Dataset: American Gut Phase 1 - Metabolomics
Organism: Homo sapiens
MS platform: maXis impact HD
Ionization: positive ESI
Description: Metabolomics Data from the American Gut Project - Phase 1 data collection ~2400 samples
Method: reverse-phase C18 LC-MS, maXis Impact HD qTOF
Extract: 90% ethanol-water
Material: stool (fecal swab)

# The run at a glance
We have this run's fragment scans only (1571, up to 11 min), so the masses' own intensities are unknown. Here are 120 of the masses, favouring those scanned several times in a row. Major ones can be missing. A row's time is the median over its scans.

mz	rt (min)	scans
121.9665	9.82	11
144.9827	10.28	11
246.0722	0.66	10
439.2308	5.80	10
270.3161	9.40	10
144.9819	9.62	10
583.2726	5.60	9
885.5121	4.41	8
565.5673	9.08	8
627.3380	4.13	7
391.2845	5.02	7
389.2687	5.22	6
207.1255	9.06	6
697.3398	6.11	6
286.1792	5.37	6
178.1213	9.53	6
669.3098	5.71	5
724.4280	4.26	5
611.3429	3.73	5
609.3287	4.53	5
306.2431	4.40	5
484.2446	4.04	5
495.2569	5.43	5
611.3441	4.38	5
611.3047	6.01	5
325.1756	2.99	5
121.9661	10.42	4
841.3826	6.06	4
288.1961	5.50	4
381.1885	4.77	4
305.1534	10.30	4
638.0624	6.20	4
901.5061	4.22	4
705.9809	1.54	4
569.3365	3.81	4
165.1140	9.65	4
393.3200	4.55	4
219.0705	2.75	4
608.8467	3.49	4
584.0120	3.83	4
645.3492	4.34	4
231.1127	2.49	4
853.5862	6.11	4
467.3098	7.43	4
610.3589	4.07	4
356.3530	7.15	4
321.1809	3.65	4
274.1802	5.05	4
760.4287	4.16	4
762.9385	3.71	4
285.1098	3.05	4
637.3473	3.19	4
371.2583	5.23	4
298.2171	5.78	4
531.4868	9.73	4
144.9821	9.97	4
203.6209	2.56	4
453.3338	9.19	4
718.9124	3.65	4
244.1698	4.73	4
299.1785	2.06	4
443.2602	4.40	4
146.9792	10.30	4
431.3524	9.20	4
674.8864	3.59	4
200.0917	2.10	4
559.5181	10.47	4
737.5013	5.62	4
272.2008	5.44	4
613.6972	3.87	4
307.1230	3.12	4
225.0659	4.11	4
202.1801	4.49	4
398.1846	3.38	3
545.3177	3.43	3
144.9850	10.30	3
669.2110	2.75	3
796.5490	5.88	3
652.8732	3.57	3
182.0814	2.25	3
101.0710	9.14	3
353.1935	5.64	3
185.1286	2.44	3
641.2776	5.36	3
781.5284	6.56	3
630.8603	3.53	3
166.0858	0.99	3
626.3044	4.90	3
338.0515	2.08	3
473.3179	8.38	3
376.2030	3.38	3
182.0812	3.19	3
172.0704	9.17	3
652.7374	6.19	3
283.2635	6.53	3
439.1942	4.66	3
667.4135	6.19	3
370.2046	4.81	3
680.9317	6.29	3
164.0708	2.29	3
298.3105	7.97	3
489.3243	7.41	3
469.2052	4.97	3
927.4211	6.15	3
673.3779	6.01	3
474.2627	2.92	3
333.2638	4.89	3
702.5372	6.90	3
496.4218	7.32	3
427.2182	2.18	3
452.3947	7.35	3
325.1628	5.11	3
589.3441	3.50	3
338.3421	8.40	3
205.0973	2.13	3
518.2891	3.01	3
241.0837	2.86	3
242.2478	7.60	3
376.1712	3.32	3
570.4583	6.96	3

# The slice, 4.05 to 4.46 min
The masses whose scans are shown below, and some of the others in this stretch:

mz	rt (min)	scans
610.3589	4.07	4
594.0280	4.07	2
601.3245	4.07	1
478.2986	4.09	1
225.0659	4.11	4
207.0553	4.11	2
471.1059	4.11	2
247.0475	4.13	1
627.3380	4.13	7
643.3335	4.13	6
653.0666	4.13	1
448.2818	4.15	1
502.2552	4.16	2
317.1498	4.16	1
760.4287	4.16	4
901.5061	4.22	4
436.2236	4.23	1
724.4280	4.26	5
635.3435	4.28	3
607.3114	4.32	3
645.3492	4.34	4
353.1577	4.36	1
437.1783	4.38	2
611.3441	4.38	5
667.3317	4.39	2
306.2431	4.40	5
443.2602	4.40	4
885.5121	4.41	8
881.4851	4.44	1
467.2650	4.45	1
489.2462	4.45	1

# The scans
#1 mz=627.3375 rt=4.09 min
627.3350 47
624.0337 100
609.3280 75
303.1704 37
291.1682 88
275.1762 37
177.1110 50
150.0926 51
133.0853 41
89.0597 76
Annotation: Tentative composition C33H47N4O8+.
Fragment ions:
275.1762 C16H23N2O2+
291.1682 C16H23N2O3+
303.1704 C17H23N2O3+
609.3280 C33H45N4O7+ (H2O lost)
627.3350 C33H47N4O8+ (precursor)

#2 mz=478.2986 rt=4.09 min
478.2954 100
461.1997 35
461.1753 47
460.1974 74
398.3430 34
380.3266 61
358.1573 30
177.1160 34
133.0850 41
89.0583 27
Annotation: Tentative composition C27H44NO4S+. This scan alone may not settle the call.

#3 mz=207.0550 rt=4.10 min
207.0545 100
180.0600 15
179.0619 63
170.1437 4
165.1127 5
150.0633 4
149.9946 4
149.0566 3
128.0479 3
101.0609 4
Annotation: Ion formula C13H7N2O+; adduct and structure open. This scan alone may not settle the call.

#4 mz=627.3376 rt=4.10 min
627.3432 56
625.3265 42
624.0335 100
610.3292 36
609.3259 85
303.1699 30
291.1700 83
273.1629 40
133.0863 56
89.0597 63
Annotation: Mass differences fit H2O to 609.3259. Fragments with one fitting formula: 89.0597 C4H9O2+. Possible markers: 89.0597 (polyethylene glycol unit). No formula scored well. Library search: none.

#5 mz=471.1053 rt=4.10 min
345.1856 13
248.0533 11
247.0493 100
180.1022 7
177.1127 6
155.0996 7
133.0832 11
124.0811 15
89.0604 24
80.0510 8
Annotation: [2M+Na]+ of C13H8N2O2, probably phenazine-1-carboxylic acid, O=C(O)c1cccc2nc3ccccc3nc12. Likely class: Diazanaphthalenes. This ion alone may not settle the call.

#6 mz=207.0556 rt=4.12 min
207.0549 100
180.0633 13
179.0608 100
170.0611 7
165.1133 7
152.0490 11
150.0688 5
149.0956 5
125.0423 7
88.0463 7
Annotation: Elutes with scan 5, and the two masses fit one molecule, C13H8N2O2, as [2M+Na]+ there and [M+H-H2O]+ here. That would make the ion C13H7N2O+.
Fragment ions:
152.0490 C11H6N+ (C2HNO lost)
179.0608 C12H7N2+ (CO lost)
207.0549 C13H7N2O+ (precursor)

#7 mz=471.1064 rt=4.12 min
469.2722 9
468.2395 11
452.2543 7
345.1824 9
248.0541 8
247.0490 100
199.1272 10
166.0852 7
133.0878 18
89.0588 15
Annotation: [2M+Na]+ of C13H8N2O2, probably phenazine-1-carboxylic acid, O=C(O)c1cccc2nc3ccccc3nc12. Likely class: Diazanaphthalenes. This ion alone may not settle the call.

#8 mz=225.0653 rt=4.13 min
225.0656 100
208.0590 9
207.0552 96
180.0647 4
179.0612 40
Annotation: Elutes with scan 5, and together they fit one molecule, C13H8N2O2, as [2M+Na]+ there and [M+H]+ here. phenazine-1-carboxylic acid, O=C(O)c1cccc2nc3ccccc3nc12; C13H8N2O2, [M+H]+. No standard was run. Likely class: Diazanaphthalenes.
Fragment ions:
179.0612 C12H7N2+ (CH2O2 lost)
207.0552 C13H7N2O+ (H2O lost)
225.0656 C13H9N2O2+ (precursor)
Ranked candidates for C13H8N2O2 [M+H]+:
0.94 phenazine-1-carboxylic acid, O=C(O)c1cccc2nc3ccccc3nc12
0.06 other

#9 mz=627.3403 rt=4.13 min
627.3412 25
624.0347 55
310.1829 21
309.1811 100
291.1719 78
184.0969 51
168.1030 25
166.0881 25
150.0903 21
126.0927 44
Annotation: Tentative composition C32H51O12+. This scan alone may not settle the call. Much of the strong signal is not assigned to this ion.

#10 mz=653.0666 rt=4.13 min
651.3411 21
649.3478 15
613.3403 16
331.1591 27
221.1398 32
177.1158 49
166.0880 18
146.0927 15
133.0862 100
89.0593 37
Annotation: Fragments with one fitting formula: 89.0593 C4H9O2+. Possible markers: 89.0593 (polyethylene glycol unit). No formula scored well. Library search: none.

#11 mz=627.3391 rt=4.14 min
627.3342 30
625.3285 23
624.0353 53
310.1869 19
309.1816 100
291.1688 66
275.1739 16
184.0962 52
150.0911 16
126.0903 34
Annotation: Tentative composition C32H51O12+. This scan alone may not settle the call. Much of the strong signal is not assigned to this ion.

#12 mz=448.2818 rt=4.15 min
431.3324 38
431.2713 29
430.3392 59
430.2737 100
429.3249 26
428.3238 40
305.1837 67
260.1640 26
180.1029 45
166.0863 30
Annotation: Tentative composition C24H38N3O5+. This scan alone may not settle the call.

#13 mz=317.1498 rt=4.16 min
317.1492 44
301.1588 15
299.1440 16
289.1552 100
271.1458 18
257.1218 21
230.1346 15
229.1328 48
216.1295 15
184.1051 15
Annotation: Likely formula C17H20N2O4 ([M+H]+, ion C17H21N2O4+).

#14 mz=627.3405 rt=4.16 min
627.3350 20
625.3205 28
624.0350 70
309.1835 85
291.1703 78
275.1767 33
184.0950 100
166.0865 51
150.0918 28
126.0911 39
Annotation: Tentative composition C33H47N4O8+.
Fragment ions:
126.0911 C7H12NO+
150.0918 C9H12NO+
166.0865 C9H12NO2+
184.0950 C7H12N4O2+•
291.1703 C16H23N2O3+
309.1835 C21H25O2+
627.3350 C33H47N4O8+ (precursor)

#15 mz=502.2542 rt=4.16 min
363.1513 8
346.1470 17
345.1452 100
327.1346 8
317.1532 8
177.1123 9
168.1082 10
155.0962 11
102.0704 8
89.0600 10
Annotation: Tentative composition C26H36N3O7+. This spectrum alone may not be enough to confirm it.
Fragment ions:
327.1346 C18H19N2O4+
345.1452 C18H21N2O5+

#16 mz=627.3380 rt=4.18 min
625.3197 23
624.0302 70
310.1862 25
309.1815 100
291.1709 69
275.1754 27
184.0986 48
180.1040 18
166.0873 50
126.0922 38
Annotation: Tentative composition C33H47N4O8+.
Fragment ions:
184.0986 C12H12N2+•
275.1754 C16H23N2O2+
291.1709 C16H23N2O3+
309.1815 C16H25N2O4+

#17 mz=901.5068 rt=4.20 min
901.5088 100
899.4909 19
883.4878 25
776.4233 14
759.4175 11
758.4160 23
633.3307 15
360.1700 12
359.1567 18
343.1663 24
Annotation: No formula scored well. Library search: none.

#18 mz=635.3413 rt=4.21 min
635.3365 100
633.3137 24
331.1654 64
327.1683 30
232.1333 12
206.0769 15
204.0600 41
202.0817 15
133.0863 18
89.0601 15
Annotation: Tentative composition C33H48N4NaO7+. This ion alone may not settle the call.
Fragment ions:
202.0817 C7H12N3O4+
206.0769 C6H12N3O5+
232.1333 C14H18NO2+
635.3365 C33H48N4NaO7+ (precursor)

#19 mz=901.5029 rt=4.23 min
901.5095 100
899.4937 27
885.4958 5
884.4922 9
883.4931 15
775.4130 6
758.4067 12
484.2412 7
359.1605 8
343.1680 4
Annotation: Mass differences fit H2O to 883.4931. No formula scored well. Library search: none.

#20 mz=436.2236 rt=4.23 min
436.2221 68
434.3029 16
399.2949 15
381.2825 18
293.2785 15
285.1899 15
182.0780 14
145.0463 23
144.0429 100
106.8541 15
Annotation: Tentative composition C25H30N3O4+. This scan alone may not settle the call. Much of the strong signal is not assigned to this ion.

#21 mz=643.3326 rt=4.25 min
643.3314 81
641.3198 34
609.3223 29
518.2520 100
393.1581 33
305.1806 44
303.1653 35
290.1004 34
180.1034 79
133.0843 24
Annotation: Tentative composition C28H47N6O11+. This spectrum alone may not be enough to confirm it.
Fragment ions:
303.1653 C12H23N4O5+
305.1806 C12H25N4O5+
393.1581 C9H25N6O11+
518.2520 C26H36N3O8+
643.3314 C28H47N6O11+ (precursor)

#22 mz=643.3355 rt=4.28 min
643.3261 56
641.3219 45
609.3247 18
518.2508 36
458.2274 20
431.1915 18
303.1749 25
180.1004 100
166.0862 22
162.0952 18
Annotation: No formula scored well. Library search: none.

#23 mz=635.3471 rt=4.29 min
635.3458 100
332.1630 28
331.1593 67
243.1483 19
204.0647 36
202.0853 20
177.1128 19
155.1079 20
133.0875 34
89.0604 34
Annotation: Fragments with one fitting formula: 89.0604 C4H9O2+. Possible markers: 89.0604 (polyethylene glycol unit). No formula scored well. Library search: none.

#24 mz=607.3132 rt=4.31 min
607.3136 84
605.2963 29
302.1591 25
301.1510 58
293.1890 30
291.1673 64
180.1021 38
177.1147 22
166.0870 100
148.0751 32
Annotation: Likely formula C33H42N4O7 ([M+H]+, ion C33H43N4O7+). Likely class: Tetrapyrroles and derivatives. This scan alone may not settle the call.
Fragment ions:
148.0751 C9H10NO+
180.1021 C10H14NO2+
293.1890 C21H25O+
301.1510 C12H21N4O5+
302.1591 C14H24NO6+
607.3136 C33H43N4O7+ (precursor)

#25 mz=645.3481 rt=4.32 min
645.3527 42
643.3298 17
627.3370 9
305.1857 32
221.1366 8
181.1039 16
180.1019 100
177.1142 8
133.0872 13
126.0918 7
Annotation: C32H44F3N8O3+ fits the precursor's mass; [M+H]+ of C32H43F3N8O3. Structure not assigned.
Fragment ions:
126.0918 C7H12NO+
627.3370 C32H42F3N8O2+ (H2O lost)
645.3527 C32H44F3N8O3+ (precursor)

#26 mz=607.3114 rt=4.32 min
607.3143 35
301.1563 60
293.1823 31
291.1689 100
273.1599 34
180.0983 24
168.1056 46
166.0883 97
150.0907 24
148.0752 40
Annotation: Likely formula C33H42N4O7 ([M+H]+, ion C33H43N4O7+). Likely class: Tetrapyrroles and derivatives. This scan alone may not settle the call.
Fragment ions:
148.0752 C9H10NO+
150.0907 C9H12NO+
180.0983 C5H14N3O4+
273.1599 C16H21N2O2+
291.1689 C16H23N2O3+
293.1823 C11H25N4O5+
607.3143 C33H43N4O7+ (precursor)

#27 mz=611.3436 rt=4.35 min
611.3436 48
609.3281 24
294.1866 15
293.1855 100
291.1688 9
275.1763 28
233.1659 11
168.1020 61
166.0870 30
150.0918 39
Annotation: Likely formula C33H46N4O7 ([M+H]+, ion C33H47N4O7+).
Fragment ions:
150.0918 C9H12NO+
166.0870 C9H12NO2+
168.1020 C9H14NO2+
275.1763 C16H23N2O2+
291.1688 C16H23N2O3+
293.1855 C16H25N2O3+
611.3436 C33H47N4O7+ (precursor)

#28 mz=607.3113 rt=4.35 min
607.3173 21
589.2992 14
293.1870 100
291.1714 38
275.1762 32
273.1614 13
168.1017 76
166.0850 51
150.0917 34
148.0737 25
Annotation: Likely formula C33H42N4O7 ([M+H]+, ion C33H43N4O7+).
Fragment ions:
150.0917 C9H12NO+
168.1017 C9H14NO2+
275.1762 C16H23N2O2+
291.1714 C16H23N2O3+
293.1870 C16H25N2O3+
589.2992 C33H41N4O6+ (H2O lost)
607.3173 C33H43N4O7+ (precursor)

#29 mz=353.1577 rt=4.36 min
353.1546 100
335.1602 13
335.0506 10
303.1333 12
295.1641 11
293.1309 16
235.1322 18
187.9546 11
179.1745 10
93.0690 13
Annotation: Tentative composition C16H26NaO7+. This scan alone may not settle the call.

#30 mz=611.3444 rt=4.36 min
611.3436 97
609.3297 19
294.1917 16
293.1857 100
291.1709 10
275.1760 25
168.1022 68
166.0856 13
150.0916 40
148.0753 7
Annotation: Likely formula C33H46N4O7 ([M+H]+, ion C33H47N4O7+). Likely class: Tetrapyrroles and derivatives.
Fragment ions:
148.0753 C9H10NO+
150.0916 C9H12NO+
166.0856 C9H12NO2+
168.1022 C9H14NO2+
275.1760 C16H23N2O2+
291.1709 C16H23N2O3+
293.1857 C16H25N2O3+
611.3436 C33H47N4O7+ (precursor)

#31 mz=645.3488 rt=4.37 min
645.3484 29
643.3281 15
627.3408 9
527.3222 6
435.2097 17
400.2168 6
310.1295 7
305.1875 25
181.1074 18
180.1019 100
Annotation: Formula candidates: C33H49N4O9+, score 0.10. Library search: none.

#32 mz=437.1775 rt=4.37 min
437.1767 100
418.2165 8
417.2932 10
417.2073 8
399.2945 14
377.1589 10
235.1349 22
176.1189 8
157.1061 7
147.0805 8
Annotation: No formula scored well. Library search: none.

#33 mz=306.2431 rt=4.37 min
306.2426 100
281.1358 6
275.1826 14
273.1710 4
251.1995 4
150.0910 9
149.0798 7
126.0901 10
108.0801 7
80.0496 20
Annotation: Tentative composition C19H32NO2+.

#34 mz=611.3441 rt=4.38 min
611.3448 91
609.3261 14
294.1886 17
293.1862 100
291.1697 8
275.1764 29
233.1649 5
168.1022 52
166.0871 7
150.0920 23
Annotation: Likely formula C33H46N4O7 ([M+H]+, ion C33H47N4O7+). Likely class: Tetrapyrroles and derivatives.
Fragment ions:
150.0920 C9H12NO+
168.1022 C9H14NO2+
233.1649 C14H21N2O+
275.1764 C16H23N2O2+
291.1697 C16H23N2O3+
293.1862 C16H25N2O3+
611.3448 C33H47N4O7+ (precursor)

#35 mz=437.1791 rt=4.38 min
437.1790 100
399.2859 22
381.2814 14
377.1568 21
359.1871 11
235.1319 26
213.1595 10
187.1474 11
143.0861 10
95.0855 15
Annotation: Ion formula C20H30NaO9+; adduct and structure open. This scan alone may not settle the call.

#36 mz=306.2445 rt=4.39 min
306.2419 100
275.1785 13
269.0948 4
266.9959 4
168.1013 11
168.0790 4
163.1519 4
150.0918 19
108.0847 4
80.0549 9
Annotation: Ion formula C19H32NO2+; adduct and structure open. This scan alone may not settle the call.

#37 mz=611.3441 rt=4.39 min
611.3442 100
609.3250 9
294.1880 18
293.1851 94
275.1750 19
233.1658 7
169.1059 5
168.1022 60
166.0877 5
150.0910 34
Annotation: Likely formula C33H46N4O7 ([M+H]+, ion C33H47N4O7+). Likely class: Tetrapyrroles and derivatives.
Fragment ions:
150.0910 C9H12NO+
168.1022 C9H14NO2+
233.1658 C14H21N2O+
275.1750 C16H23N2O2+
293.1851 C16H25N2O3+
611.3442 C33H47N4O7+ (precursor)

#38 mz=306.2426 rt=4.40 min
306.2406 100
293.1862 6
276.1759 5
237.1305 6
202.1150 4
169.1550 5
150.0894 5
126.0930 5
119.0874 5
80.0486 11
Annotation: Ion formula C19H32NO2+; adduct and structure open.

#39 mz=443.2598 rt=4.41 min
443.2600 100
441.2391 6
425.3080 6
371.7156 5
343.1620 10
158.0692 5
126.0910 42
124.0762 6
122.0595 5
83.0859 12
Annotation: Fragments with one fitting formula: 124.0762 C7H10NO+, 83.0859 C6H11+. No formula scored well. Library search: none.

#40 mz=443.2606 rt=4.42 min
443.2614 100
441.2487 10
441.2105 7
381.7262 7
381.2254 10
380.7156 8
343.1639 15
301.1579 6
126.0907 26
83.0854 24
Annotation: Fragments with one fitting formula: 83.0854 C6H11+. No formula scored well. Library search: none.

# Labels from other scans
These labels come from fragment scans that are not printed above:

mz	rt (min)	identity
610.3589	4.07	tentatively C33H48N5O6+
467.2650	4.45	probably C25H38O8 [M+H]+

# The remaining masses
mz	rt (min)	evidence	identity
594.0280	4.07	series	likely an ethoxylated polymer, in a series with steps of C2H4O
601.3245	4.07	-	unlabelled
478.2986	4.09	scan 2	tentatively C27H44NO4S+
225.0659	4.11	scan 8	phenazine-1-carboxylic acid, C13H8N2O2 [M+H]+
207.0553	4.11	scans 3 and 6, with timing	probably [M+H-H2O]+ of the molecule that gives 225.0659 (phenazine-1-carboxylic acid)
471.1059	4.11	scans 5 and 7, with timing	probably [2M+Na]+ of the molecule that gives 225.0659 (phenazine-1-carboxylic acid)
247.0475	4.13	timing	probably [M+Na]+ of the molecule that gives 225.0659 (phenazine-1-carboxylic acid)
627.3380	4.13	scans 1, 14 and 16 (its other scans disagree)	tentatively C33H47N4O8+
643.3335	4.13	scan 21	tentatively C28H47N6O11+
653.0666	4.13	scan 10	unlabelled
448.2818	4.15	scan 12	tentatively C24H38N3O5+
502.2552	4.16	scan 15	tentatively C26H36N3O7+
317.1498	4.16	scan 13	probably C17H20N2O4 [M+H]+
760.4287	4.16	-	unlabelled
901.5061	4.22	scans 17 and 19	unlabelled
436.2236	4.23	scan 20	tentatively C25H30N3O4+ (the spectrum may be mixed)
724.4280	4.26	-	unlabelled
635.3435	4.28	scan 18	tentatively C33H48N4NaO7+
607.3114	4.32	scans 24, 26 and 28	probably C33H42N4O7 [M+H]+
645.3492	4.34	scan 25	probably C32H43F3N8O3 [M+H]+
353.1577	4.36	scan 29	tentatively C16H26NaO7+
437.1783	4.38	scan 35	probably C20H30NaO9+
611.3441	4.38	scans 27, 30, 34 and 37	probably C33H46N4O7 [M+H]+
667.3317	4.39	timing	probably [M+Na]+ of the molecule that gives 645.3492 (C32H43F3N8O3)
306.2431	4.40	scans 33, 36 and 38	tentatively C19H32NO2+
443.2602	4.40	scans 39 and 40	unlabelled
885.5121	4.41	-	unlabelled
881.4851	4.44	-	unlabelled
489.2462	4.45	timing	probably [M+Na]+ of the molecule that gives 467.2650 (C25H38O8)

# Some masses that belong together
- At 4.11 min, 4 masses probably come from one molecule, phenazine-1-carboxylic acid (C13H8N2O2): 225.0659 [M+H]+, 247.0475 [M+Na]+, 207.0553 [M+H-H2O]+ and 471.1059 [2M+Na]+.
- At 4.34 min, 2 masses probably come from one molecule, C32H43F3N8O3: 645.3492 [M+H]+ and 667.3317 [M+Na]+.
- At 4.45 min, 2 masses probably come from one molecule, C25H38O8: 467.2650 [M+H]+ and 489.2462 [M+Na]+.